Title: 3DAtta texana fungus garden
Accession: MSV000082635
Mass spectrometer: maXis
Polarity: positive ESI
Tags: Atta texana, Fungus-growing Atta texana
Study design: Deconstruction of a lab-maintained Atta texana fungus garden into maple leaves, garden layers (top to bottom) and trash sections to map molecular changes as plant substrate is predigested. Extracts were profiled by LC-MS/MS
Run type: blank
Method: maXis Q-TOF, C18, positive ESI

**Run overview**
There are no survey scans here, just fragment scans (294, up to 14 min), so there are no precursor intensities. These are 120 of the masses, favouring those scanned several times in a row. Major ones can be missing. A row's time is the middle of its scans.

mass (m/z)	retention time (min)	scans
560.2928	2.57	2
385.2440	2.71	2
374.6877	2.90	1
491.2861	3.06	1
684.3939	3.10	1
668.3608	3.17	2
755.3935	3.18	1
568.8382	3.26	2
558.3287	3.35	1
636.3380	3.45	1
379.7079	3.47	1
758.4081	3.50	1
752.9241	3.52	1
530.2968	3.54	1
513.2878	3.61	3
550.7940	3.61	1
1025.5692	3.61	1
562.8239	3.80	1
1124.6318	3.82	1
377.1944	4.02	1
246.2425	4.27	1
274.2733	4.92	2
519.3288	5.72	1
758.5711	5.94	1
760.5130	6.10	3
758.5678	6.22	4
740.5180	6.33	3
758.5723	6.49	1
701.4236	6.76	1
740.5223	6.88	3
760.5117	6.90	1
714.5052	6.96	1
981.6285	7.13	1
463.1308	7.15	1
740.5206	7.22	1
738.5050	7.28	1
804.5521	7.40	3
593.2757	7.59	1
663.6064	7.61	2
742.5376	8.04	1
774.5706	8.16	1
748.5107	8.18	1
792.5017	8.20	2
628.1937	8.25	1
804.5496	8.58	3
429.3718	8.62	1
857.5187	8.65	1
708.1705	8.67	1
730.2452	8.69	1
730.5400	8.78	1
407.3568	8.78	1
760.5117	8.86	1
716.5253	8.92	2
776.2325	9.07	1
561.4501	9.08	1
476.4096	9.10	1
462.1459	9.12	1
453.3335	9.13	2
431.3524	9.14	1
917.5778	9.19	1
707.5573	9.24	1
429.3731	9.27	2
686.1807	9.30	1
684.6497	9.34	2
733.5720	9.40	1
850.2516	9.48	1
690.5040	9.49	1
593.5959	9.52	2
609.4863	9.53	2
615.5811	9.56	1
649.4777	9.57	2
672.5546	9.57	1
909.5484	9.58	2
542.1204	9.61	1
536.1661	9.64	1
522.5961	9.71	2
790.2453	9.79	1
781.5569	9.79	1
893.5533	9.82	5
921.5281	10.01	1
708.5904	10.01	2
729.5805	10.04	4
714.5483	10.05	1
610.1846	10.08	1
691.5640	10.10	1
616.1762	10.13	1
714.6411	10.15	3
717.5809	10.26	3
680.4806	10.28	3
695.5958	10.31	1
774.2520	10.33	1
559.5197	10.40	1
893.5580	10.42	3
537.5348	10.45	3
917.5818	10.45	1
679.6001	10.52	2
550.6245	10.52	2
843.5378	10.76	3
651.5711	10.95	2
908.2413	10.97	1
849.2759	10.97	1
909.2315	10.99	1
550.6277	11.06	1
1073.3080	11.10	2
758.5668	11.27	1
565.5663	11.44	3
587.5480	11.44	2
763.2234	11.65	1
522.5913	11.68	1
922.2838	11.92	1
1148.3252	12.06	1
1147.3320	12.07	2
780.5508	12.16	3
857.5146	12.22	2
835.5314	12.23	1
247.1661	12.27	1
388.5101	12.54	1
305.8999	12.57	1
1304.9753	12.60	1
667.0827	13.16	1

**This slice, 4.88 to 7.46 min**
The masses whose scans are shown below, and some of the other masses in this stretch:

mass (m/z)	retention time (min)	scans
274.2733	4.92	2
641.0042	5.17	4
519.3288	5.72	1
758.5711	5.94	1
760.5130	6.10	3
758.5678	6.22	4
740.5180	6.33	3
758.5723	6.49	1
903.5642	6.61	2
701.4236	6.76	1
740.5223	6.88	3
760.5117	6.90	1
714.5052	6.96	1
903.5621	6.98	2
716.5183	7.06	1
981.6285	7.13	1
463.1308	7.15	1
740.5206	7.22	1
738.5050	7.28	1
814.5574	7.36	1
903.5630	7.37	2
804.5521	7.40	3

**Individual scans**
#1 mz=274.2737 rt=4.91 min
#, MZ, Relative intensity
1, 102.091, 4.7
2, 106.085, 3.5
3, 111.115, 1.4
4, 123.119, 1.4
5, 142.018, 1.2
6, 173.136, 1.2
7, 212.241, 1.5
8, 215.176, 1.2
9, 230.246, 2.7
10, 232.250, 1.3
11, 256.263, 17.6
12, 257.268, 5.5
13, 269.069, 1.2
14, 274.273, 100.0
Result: C16H36NO2+; most likely C16H35NO2 as [M+H]+. No structure assigned. (p = 0.90).
Chance of each structure:
  0.09 Palmitic acid, CCCCCCCCCCCCCCCC(=O)O as [M+NH4]+
  0.07 Lauryldiethanolamine, CCCCCCCCCCCCN(CCO)CCO as [M+H]+
  0.84 other
Fragment ions:
  274.273 C16H36NO2+ precursor
  256.263 C16H34NO+ (loss of H2O)
  230.246 C14H32NO+ (loss of C2H4O)
  102.091 C5H12NO+

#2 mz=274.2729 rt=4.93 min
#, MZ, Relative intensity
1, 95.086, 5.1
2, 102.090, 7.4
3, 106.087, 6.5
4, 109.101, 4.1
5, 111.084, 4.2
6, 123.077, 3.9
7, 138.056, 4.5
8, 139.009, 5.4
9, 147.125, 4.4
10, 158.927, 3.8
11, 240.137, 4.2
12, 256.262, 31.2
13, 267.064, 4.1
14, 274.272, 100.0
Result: Best ion formula, uncertain: C16H36NO2+.

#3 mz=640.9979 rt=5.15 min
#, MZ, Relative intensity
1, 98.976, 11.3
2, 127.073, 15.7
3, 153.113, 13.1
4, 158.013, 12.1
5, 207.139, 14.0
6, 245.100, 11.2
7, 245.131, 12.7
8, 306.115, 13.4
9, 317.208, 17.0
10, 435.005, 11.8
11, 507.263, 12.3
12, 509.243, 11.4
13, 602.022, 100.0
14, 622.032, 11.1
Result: Small ions: 153.113 C7H13N4+. No confident formula. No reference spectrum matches.

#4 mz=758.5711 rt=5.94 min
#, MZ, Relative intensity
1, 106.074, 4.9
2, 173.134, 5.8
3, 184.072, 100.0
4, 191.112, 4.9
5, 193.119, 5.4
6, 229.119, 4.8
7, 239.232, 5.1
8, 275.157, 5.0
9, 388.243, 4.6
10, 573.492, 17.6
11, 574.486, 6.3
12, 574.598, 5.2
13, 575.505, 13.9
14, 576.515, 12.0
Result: Lipid: PC 34:2 (C42H80NO8P, [M+H]+). Sum composition; the individual chains are not resolved.
Fragment ions:
  576.515 C40H66NO+
  388.243 C16H39NO7P+
  229.119 C8H22O5P+
  184.072 C5H15NO4P+

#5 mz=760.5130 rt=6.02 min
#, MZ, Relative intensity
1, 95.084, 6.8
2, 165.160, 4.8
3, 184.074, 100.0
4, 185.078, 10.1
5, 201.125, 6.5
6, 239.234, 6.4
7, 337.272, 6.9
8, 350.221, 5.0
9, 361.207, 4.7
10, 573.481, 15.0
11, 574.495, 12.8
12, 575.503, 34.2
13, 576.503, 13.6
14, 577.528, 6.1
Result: phosphatidylserine; PS 34:2; C40H74NO10P; [M+H]+. Only the total of carbons and double bonds is known.
Fragment ions:
  575.503 C37H67O4+
  574.495 C33H69NO4P+
  337.272 C21H37O3+

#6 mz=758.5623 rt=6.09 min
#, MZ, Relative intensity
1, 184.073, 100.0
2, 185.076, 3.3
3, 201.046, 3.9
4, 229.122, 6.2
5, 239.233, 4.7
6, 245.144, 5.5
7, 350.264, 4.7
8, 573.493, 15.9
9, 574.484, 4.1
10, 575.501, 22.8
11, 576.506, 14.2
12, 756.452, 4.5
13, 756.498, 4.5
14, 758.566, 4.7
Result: Probably PC 34:2, C42H80NO8P, as [M+H]+. (p = 0.87).
Fragment ions:
  758.566 C42H81NO8P+ precursor
  575.501 C37H67O4+
  574.484 C36H64NO4+
  229.122 C15H17O2+
  184.073 C5H15NO4P+

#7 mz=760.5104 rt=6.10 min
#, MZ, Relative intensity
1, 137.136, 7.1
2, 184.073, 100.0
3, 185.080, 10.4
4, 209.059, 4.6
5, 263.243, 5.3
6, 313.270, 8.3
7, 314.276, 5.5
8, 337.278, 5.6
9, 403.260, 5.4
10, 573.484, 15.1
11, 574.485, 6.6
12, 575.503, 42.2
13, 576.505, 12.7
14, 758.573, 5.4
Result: Fragments are those of a phosphatidylserine. Mass fits PS 34:2, C40H74NO10P, as [M+H]+. Only the total of carbons and double bonds is known.
Fragment ions:
  575.503 C37H67O4+
  573.484 C37H65O4+
  209.059 C14H9O2+
  185.080 C9H13O4+

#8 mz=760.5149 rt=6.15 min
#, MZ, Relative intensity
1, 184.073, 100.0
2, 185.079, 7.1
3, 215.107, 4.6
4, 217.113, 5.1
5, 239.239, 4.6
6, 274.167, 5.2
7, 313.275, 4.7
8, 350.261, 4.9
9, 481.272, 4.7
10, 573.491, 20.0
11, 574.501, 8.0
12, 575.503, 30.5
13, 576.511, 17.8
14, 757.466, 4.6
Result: Lipid: PS 34:2 (C40H74NO10P, [M+H]+).
Fragment ions:
  576.511 C33H71NO4P+
  575.503 C37H67O4+
  574.501 C33H68NO6+
  215.107 C14H15O2+

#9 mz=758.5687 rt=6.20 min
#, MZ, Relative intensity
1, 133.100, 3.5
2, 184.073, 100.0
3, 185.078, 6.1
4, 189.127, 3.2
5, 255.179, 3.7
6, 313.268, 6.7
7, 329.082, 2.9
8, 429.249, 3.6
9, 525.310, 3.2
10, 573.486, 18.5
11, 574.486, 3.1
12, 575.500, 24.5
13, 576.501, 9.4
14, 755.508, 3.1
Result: Fragments are those of a phosphatidylcholine. Mass fits PC 34:2, C42H80NO8P, as [M+H]+.
Fragment ions:
  575.500 C37H67O4+
  573.486 C37H65O4+
  184.073 C5H15NO4P+

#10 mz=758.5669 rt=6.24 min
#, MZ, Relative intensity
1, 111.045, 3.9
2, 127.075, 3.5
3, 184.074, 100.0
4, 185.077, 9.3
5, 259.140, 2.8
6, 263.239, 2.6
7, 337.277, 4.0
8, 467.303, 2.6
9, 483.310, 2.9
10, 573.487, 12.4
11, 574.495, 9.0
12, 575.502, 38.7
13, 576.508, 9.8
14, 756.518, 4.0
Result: Lipid: PC 34:2 (C42H80NO8P, [M+H]+).
Fragment ions:
  575.502 C37H67O4+
  573.487 C37H65O4+
  184.074 C5H15NO4P+

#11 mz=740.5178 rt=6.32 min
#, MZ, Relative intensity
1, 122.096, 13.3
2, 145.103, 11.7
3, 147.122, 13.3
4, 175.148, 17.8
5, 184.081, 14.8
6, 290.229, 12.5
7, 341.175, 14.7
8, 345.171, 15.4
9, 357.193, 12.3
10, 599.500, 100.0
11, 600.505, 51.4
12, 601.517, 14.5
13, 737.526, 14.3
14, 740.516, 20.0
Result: phosphatidylethanolamine; PE 36:4; C41H74NO8P; [M+H]+.
Fragment ions:
  740.516 C41H75NO8P+ precursor
  601.517 C39H69O4+
  599.500 C39H67O4+
  345.171 C20H25O5+
  341.175 C21H25O4+
  175.148 C13H19+
  122.096 C8H12N+

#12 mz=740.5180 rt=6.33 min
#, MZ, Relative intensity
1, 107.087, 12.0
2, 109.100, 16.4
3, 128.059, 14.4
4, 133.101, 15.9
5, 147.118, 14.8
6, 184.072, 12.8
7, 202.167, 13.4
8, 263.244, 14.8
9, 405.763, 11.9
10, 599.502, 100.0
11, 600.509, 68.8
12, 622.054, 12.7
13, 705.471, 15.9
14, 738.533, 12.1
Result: Best ion formula, uncertain: C41H75NO8P+. (p = 0.64).
Fragment ions:
  600.509 C35H71NO4P+
  599.502 C39H67O4+
  133.101 C10H13+
  109.100 C8H13+

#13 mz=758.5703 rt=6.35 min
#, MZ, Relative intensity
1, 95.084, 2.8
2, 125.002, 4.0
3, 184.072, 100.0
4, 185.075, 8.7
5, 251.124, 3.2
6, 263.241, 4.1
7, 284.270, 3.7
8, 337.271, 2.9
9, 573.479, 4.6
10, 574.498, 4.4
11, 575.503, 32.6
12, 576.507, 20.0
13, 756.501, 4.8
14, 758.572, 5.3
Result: PC 34:2, C42H80NO8P, [M+H]+; phosphatidylcholine by its class-specific fragments.
Fragment ions:
  758.572 C42H81NO8P+ precursor
  576.507 C37H68O4+•
  575.503 C37H67O4+
  184.072 C5H15NO4P+

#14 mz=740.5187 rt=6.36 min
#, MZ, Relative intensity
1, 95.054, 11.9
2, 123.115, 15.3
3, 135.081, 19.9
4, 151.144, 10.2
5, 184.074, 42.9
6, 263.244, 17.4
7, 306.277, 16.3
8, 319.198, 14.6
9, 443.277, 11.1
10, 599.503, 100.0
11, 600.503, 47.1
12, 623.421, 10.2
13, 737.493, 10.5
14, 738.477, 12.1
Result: Best ion formula, uncertain: C41H75NO8P+. (p = 0.74). Likely class: Glycerophospholipids.
Fragment ions:
  623.421 C39H60O4P+
  599.503 C39H67O4+
  443.277 C20H44O8P+
  135.081 C9H11O+

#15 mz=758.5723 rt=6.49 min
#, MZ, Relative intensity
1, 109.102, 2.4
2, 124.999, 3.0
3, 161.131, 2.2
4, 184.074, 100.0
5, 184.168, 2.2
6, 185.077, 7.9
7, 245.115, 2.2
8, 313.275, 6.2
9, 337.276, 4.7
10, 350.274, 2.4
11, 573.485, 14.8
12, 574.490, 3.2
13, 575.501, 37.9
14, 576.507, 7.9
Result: Fragments are those of a phosphatidylcholine. Mass fits PC 34:2, C42H80NO8P, as [M+H]+.
Fragment ions:
  575.501 C37H67O4+
  573.485 C37H65O4+
  313.275 C19H37O3+
  184.074 C5H15NO4P+

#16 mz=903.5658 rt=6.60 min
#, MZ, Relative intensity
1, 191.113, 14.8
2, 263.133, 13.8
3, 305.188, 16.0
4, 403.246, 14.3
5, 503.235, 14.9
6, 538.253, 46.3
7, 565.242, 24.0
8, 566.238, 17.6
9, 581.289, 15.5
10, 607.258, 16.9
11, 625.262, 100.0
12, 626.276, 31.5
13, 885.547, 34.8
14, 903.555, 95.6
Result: No confident formula. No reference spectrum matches.

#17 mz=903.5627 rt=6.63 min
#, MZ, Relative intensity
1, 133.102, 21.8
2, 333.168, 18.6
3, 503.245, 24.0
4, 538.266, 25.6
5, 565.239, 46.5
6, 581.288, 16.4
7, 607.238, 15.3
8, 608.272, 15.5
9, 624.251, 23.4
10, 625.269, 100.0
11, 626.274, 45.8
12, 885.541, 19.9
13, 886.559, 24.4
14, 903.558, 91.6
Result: Best ion formula, uncertain: C55H75N4O7+. (p = 0.57). Likely class: Tetrapyrroles and derivatives.
Chance of each structure for C55H74N4O7 [M+H]+:
  0.13 C=Cc1c(C)c2cc3nc(c4c5nc(cc6[nH]c(cc1[nH]2)c(C)c6CC)C(C)=C5C(=O)OC4(O)C(=O)OC)C(CCC(=O)OCC=C(C)CCCC(C)CCCC(C)CCCC(C)C)C3C
  0.11 C=Cc1c(C)c2cc3nc(c4c5nc(cc6[nH]c(cc1[nH]2)c(C)c6CC)C(C)=C5C1(O)OOC41C(=O)OC)C(CCC(=O)OCC=C(C)CCCC(C)CCCC(C)CCCC(C)C)C3C
  0.76 other
Fragment ions:
  903.558 C55H75N4O7+ precursor
  886.559 C55H74N4O6+•
  625.269 C35H37N4O7+
  608.272 C36H38N3O6+
  581.288 C37H41O6+
  133.102 C10H13+

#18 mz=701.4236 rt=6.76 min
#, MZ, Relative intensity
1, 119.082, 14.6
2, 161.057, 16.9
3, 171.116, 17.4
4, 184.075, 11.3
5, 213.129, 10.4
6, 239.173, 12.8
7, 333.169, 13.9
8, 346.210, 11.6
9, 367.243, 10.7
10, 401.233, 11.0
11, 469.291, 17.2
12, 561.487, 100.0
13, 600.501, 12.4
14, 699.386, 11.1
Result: Small ions: 171.116 C13H15+. No confident formula. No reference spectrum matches.

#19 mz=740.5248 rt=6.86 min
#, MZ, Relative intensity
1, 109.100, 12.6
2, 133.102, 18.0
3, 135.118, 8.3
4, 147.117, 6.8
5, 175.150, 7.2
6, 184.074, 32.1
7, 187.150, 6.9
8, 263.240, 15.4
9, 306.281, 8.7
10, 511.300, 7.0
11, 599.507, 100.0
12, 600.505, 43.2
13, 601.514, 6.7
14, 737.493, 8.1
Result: Ion formula C41H75NO8P+; adduct and structure open. A better scan would help confirm this.

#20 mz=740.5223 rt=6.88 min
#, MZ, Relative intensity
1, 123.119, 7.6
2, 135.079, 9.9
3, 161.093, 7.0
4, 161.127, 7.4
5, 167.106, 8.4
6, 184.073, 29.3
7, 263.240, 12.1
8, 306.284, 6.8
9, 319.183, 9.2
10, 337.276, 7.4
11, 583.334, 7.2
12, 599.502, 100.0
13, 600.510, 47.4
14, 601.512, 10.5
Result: Ion formula C41H75NO8P+; adduct and structure open. (p = 1.00). Likely class: Glycerophospholipids.
Fragment ions:
  600.510 C35H71NO4P+
  599.502 C39H67O4+
  184.073 C5H15NO4P+
  167.106 C10H15O2+
  135.079 C9H11O+

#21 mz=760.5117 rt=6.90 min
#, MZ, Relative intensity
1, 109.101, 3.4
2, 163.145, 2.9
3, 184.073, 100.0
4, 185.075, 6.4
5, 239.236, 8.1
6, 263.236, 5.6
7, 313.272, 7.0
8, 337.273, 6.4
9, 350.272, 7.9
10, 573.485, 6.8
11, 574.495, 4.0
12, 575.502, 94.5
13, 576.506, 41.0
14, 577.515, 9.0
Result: PS 34:2, C40H74NO10P, [M+H]+; phosphatidylserine by its class-specific fragments.
Fragment ions:
  577.515 C37H69O4+
  575.502 C37H67O4+
  574.495 C33H69NO4P+
  573.485 C37H65O4+
  337.273 C21H37O3+
  313.272 C19H37O3+
  263.236 C18H31O+
  239.236 C16H31O+

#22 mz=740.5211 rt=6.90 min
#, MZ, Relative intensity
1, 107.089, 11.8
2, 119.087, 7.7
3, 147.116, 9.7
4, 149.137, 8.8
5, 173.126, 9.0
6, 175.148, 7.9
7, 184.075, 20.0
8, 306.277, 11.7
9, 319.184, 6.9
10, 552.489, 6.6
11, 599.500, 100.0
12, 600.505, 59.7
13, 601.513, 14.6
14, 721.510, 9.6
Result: Ion formula C41H75NO8P+; adduct and structure open. (p = 0.99). Likely class: Glycerophospholipids.
Fragment ions:
  599.500 C39H67O4+
  306.277 C20H36NO+
  184.075 C12H10NO+
  175.148 C13H19+
  147.116 C11H15+

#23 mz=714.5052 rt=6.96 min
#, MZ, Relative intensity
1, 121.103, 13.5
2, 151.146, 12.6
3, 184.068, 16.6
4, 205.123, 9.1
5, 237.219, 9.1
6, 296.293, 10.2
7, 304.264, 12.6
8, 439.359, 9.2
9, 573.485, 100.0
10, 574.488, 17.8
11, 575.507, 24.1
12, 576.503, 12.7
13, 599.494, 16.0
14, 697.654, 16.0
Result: Ion formula C39H73NO8P+; adduct and structure open. (p = 0.98). Likely class: Glycerophospholipids.
Fragment ions:
  573.485 C37H65O4+
  304.264 C20H34NO+
  296.293 C19H38NO+
  237.219 C16H29O+
  205.123 C13H17O2+

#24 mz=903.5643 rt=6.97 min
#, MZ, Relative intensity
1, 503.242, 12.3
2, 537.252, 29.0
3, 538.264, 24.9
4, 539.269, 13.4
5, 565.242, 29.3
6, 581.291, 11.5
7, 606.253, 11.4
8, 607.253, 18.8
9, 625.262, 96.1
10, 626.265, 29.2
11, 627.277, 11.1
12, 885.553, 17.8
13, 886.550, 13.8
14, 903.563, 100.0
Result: Best ion formula, uncertain: C55H75N4O7+. This spectrum alone may not be enough to confirm it. (p = 0.55).
Chance of each structure for C55H74N4O7 [M+H]+:
  0.10 C=Cc1c(C)c2cc3nc(c4c5nc(cc6[nH]c(cc1[nH]2)c(C)c6CC)C(C)=C5C(=O)OC4(O)C(=O)OC)C(CCC(=O)OCC=C(C)CCCC(C)CCCC(C)CCCC(C)C)C3C
  0.90 other
Fragment ions:
  903.563 C55H75N4O7+ precursor
  885.553 C55H73N4O6+ (loss of H2O)
  627.277 C35H39N4O7+
  625.262 C35H37N4O7+
  607.253 C35H35N4O6+
  581.291 C37H41O6+
  565.242 C33H33N4O5+
  539.269 C37H35N2O2+
  538.264 C30H38N2O7+•
  537.252 C32H33N4O4+

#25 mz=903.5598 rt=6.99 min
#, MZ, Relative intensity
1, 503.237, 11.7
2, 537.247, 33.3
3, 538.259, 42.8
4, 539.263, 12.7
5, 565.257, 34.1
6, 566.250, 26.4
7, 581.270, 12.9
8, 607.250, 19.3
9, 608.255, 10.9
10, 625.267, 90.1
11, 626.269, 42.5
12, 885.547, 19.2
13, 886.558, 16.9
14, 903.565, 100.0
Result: Best ion formula, uncertain: C55H75N4O7+. This spectrum alone may not be enough to confirm it. (p = 0.55).
Chance of each structure for C55H74N4O7 [M+H]+:
  0.10 C=Cc1c(C)c2cc3nc(c4c5nc(cc6[nH]c(cc1[nH]2)c(C)c6CC)C(C)=C5C(=O)OC4(O)C(=O)OC)C(CCC(=O)OCC=C(C)CCCC(C)CCCC(C)CCCC(C)C)C3C
  0.90 other
Fragment ions:
  903.565 C55H75N4O7+ precursor
  886.558 C55H74N4O6+•
  885.547 C55H73N4O6+ (loss of H2O)
  625.267 C35H37N4O7+
  608.255 C36H36N2O7+•
  566.250 C35H36NO6+
  565.257 C36H37O6+
  538.259 C34H36NO5+
  537.247 C32H33N4O4+

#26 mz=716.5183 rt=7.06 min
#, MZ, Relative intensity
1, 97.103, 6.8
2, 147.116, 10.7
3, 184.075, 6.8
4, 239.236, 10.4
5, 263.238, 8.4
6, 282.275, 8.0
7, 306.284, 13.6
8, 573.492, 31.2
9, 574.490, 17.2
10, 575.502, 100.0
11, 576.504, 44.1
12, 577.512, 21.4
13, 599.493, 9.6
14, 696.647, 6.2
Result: Best ion formula, uncertain: C39H75NO8P+. (p = 0.83). Likely class: Glycerophospholipids.
Fragment ions:
  575.502 C37H67O4+
  263.238 C18H31O+
  239.236 C16H31O+
  184.075 C12H10NO+
  147.116 C11H15+

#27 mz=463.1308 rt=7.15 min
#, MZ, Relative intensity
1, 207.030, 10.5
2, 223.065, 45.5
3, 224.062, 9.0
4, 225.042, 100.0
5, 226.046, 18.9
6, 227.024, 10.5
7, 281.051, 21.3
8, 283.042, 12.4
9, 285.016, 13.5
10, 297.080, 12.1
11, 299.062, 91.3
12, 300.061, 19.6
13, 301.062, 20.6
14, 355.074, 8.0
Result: No confident formula. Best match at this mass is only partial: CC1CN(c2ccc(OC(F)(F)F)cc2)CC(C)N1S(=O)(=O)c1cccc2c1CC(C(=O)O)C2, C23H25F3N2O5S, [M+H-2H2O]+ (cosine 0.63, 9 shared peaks).

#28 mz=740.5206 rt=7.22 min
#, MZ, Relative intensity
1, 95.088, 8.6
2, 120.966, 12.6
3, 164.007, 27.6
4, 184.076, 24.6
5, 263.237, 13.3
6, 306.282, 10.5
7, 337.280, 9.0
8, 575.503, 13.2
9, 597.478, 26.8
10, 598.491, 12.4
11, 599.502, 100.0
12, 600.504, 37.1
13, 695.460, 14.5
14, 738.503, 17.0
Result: Best ion formula, uncertain: C41H75NO8P+. (p = 0.89). Likely class: Glycerophospholipids.
Fragment ions:
  695.460 C39H68O8P+ (loss of C2H7N)
  599.502 C39H67O4+
  598.491 C35H69NO4P+
  575.503 C37H67O4+
  263.237 C18H31O+
  184.076 C12H10NO+

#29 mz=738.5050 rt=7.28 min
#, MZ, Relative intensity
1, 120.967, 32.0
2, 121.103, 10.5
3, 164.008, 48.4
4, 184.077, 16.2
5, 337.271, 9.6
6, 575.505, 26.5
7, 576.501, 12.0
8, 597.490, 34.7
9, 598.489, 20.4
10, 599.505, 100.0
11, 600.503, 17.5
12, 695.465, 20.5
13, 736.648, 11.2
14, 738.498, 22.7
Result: Ion formula C39H74NNaO8P+; adduct and structure open. (p = 0.98). Likely class: Glycerophospholipids.
Fragment ions:
  738.498 C39H74NNaO8P+ precursor
  695.465 C37H69NaO8P+ (loss of C2H5N)
  598.489 C33H70NNaO4P+
  575.505 C37H67O4+
  337.271 C19H38NaO3+
  164.008 C2H8NNaO4P+

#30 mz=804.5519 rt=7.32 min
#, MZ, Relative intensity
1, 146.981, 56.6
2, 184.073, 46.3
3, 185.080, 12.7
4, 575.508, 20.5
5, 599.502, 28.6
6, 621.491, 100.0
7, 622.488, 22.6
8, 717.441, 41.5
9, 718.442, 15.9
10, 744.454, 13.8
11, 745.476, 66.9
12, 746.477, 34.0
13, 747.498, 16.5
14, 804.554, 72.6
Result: Best ion formula, uncertain: C44H80NNaO8P+. (p = 0.81). Likely class: Glycerophospholipids.
Fragment ions:
  804.554 C44H80NNaO8P+ precursor
  745.476 C41H71NaO8P+ (loss of C3H9N)
  717.441 C39H67NaO8P+ (loss of C5H13N)
  185.080 C9H13O4+
  146.981 C2H5NaO4P+

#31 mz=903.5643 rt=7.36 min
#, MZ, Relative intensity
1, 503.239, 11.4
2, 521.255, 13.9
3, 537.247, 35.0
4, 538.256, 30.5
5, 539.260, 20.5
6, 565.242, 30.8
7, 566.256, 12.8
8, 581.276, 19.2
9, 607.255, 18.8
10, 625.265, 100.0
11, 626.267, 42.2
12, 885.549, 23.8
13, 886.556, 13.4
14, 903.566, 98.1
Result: Best ion formula, uncertain: C55H75N4O7+. This spectrum alone may not be enough to confirm it. (p = 0.58).
Chance of each structure for C55H74N4O7 [M+H]+:
  0.10 C=Cc1c(C)c2cc3nc(c4c5nc(cc6[nH]c(cc1[nH]2)c(C)c6CC)C(C)=C5C(=O)OC4(O)C(=O)OC)C(CCC(=O)OCC=C(C)CCCC(C)CCCC(C)CCCC(C)C)C3C
  0.90 other
Fragment ions:
  903.566 C55H75N4O7+ precursor
  886.556 C55H74N4O6+•
  885.549 C55H73N4O6+ (loss of H2O)
  625.265 C35H37N4O7+
  607.255 C35H35N4O6+
  581.276 C34H37N4O5+
  566.256 C35H36NO6+
  565.242 C33H33N4O5+
  539.260 C38H35O3+
  537.247 C32H33N4O4+
  503.239 C29H33N3O5+•

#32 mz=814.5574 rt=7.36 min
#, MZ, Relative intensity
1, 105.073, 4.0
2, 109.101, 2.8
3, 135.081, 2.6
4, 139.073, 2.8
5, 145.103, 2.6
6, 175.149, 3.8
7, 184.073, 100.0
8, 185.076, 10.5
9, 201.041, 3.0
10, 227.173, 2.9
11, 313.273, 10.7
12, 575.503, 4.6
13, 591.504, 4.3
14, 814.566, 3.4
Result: C44H81NO10P+; most likely C44H80NO10P as [M+H]+. No structure assigned. (p = 0.83).
Fragment ions:
  814.566 C44H81NO10P+ precursor
  575.503 C37H67O4+
  313.273 C19H37O3+
  184.073 C5H15NO4P+

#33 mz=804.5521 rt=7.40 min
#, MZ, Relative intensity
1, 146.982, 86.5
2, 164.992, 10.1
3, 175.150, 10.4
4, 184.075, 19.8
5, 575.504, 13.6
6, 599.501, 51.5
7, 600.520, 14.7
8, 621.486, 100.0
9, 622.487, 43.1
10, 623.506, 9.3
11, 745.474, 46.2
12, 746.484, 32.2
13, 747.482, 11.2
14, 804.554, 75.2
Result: Probably PC 38:7, C46H78NO8P, as [M+H]+. (p = 0.74).
Fragment ions:
  804.554 C46H79NO8P+ precursor
  746.484 C43H71O8P+•
  599.501 C39H67O4+
  575.504 C37H67O4+

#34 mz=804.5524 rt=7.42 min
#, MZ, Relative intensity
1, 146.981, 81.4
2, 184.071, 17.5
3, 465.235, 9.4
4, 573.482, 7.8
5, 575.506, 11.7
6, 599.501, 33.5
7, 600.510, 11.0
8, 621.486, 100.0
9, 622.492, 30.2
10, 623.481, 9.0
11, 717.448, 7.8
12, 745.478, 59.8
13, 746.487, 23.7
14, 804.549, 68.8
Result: C46H79NO8P+; most likely C46H78NO8P as [M+H]+. No structure assigned. (p = 0.74). Likely class: Glycerophospholipids.
Fragment ions:
  804.549 C46H79NO8P+ precursor
  746.487 C43H71O8P+•
  745.478 C43H70O8P+ (loss of C3H9N)
  717.448 C41H66O8P+ (loss of C5H13N)
  599.501 C39H67O4+

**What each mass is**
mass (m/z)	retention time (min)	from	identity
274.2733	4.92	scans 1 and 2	probably C16H35NO2 [M+H]+
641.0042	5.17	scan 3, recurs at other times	not assigned (perhaps background, or a peak's tail)
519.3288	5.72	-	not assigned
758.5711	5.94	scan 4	PC 34:2, C42H80NO8P [M+H]+
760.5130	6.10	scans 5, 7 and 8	PS 34:2, C40H74NO10P [M+H]+
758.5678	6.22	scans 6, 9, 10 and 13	likely PC 34:2, C42H80NO8P [M+H]+
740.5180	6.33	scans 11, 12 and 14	PE 36:4, C41H74NO8P [M+H]+
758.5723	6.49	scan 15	PC 34:2, C42H80NO8P [M+H]+
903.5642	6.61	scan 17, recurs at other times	tentatively C55H75N4O7+ (perhaps background, or a peak's tail)
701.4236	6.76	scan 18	not assigned
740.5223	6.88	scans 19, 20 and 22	probably C41H75NO8P+
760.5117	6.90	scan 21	PS 34:2, C40H74NO10P [M+H]+
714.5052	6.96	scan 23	C39H73NO8P+
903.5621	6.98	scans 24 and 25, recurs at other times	tentatively C55H75N4O7+ (perhaps background, or a peak's tail)
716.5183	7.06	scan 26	tentatively C39H75NO8P+
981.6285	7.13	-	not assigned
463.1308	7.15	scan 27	not assigned
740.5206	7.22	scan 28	tentatively C41H75NO8P+
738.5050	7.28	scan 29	C39H74NNaO8P+
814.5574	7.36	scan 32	probably C44H80NO10P [M+H]+
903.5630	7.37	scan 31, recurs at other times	tentatively C55H75N4O7+ (perhaps background, or a peak's tail)
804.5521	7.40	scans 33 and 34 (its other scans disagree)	likely PC 38:7, C46H78NO8P [M+H]+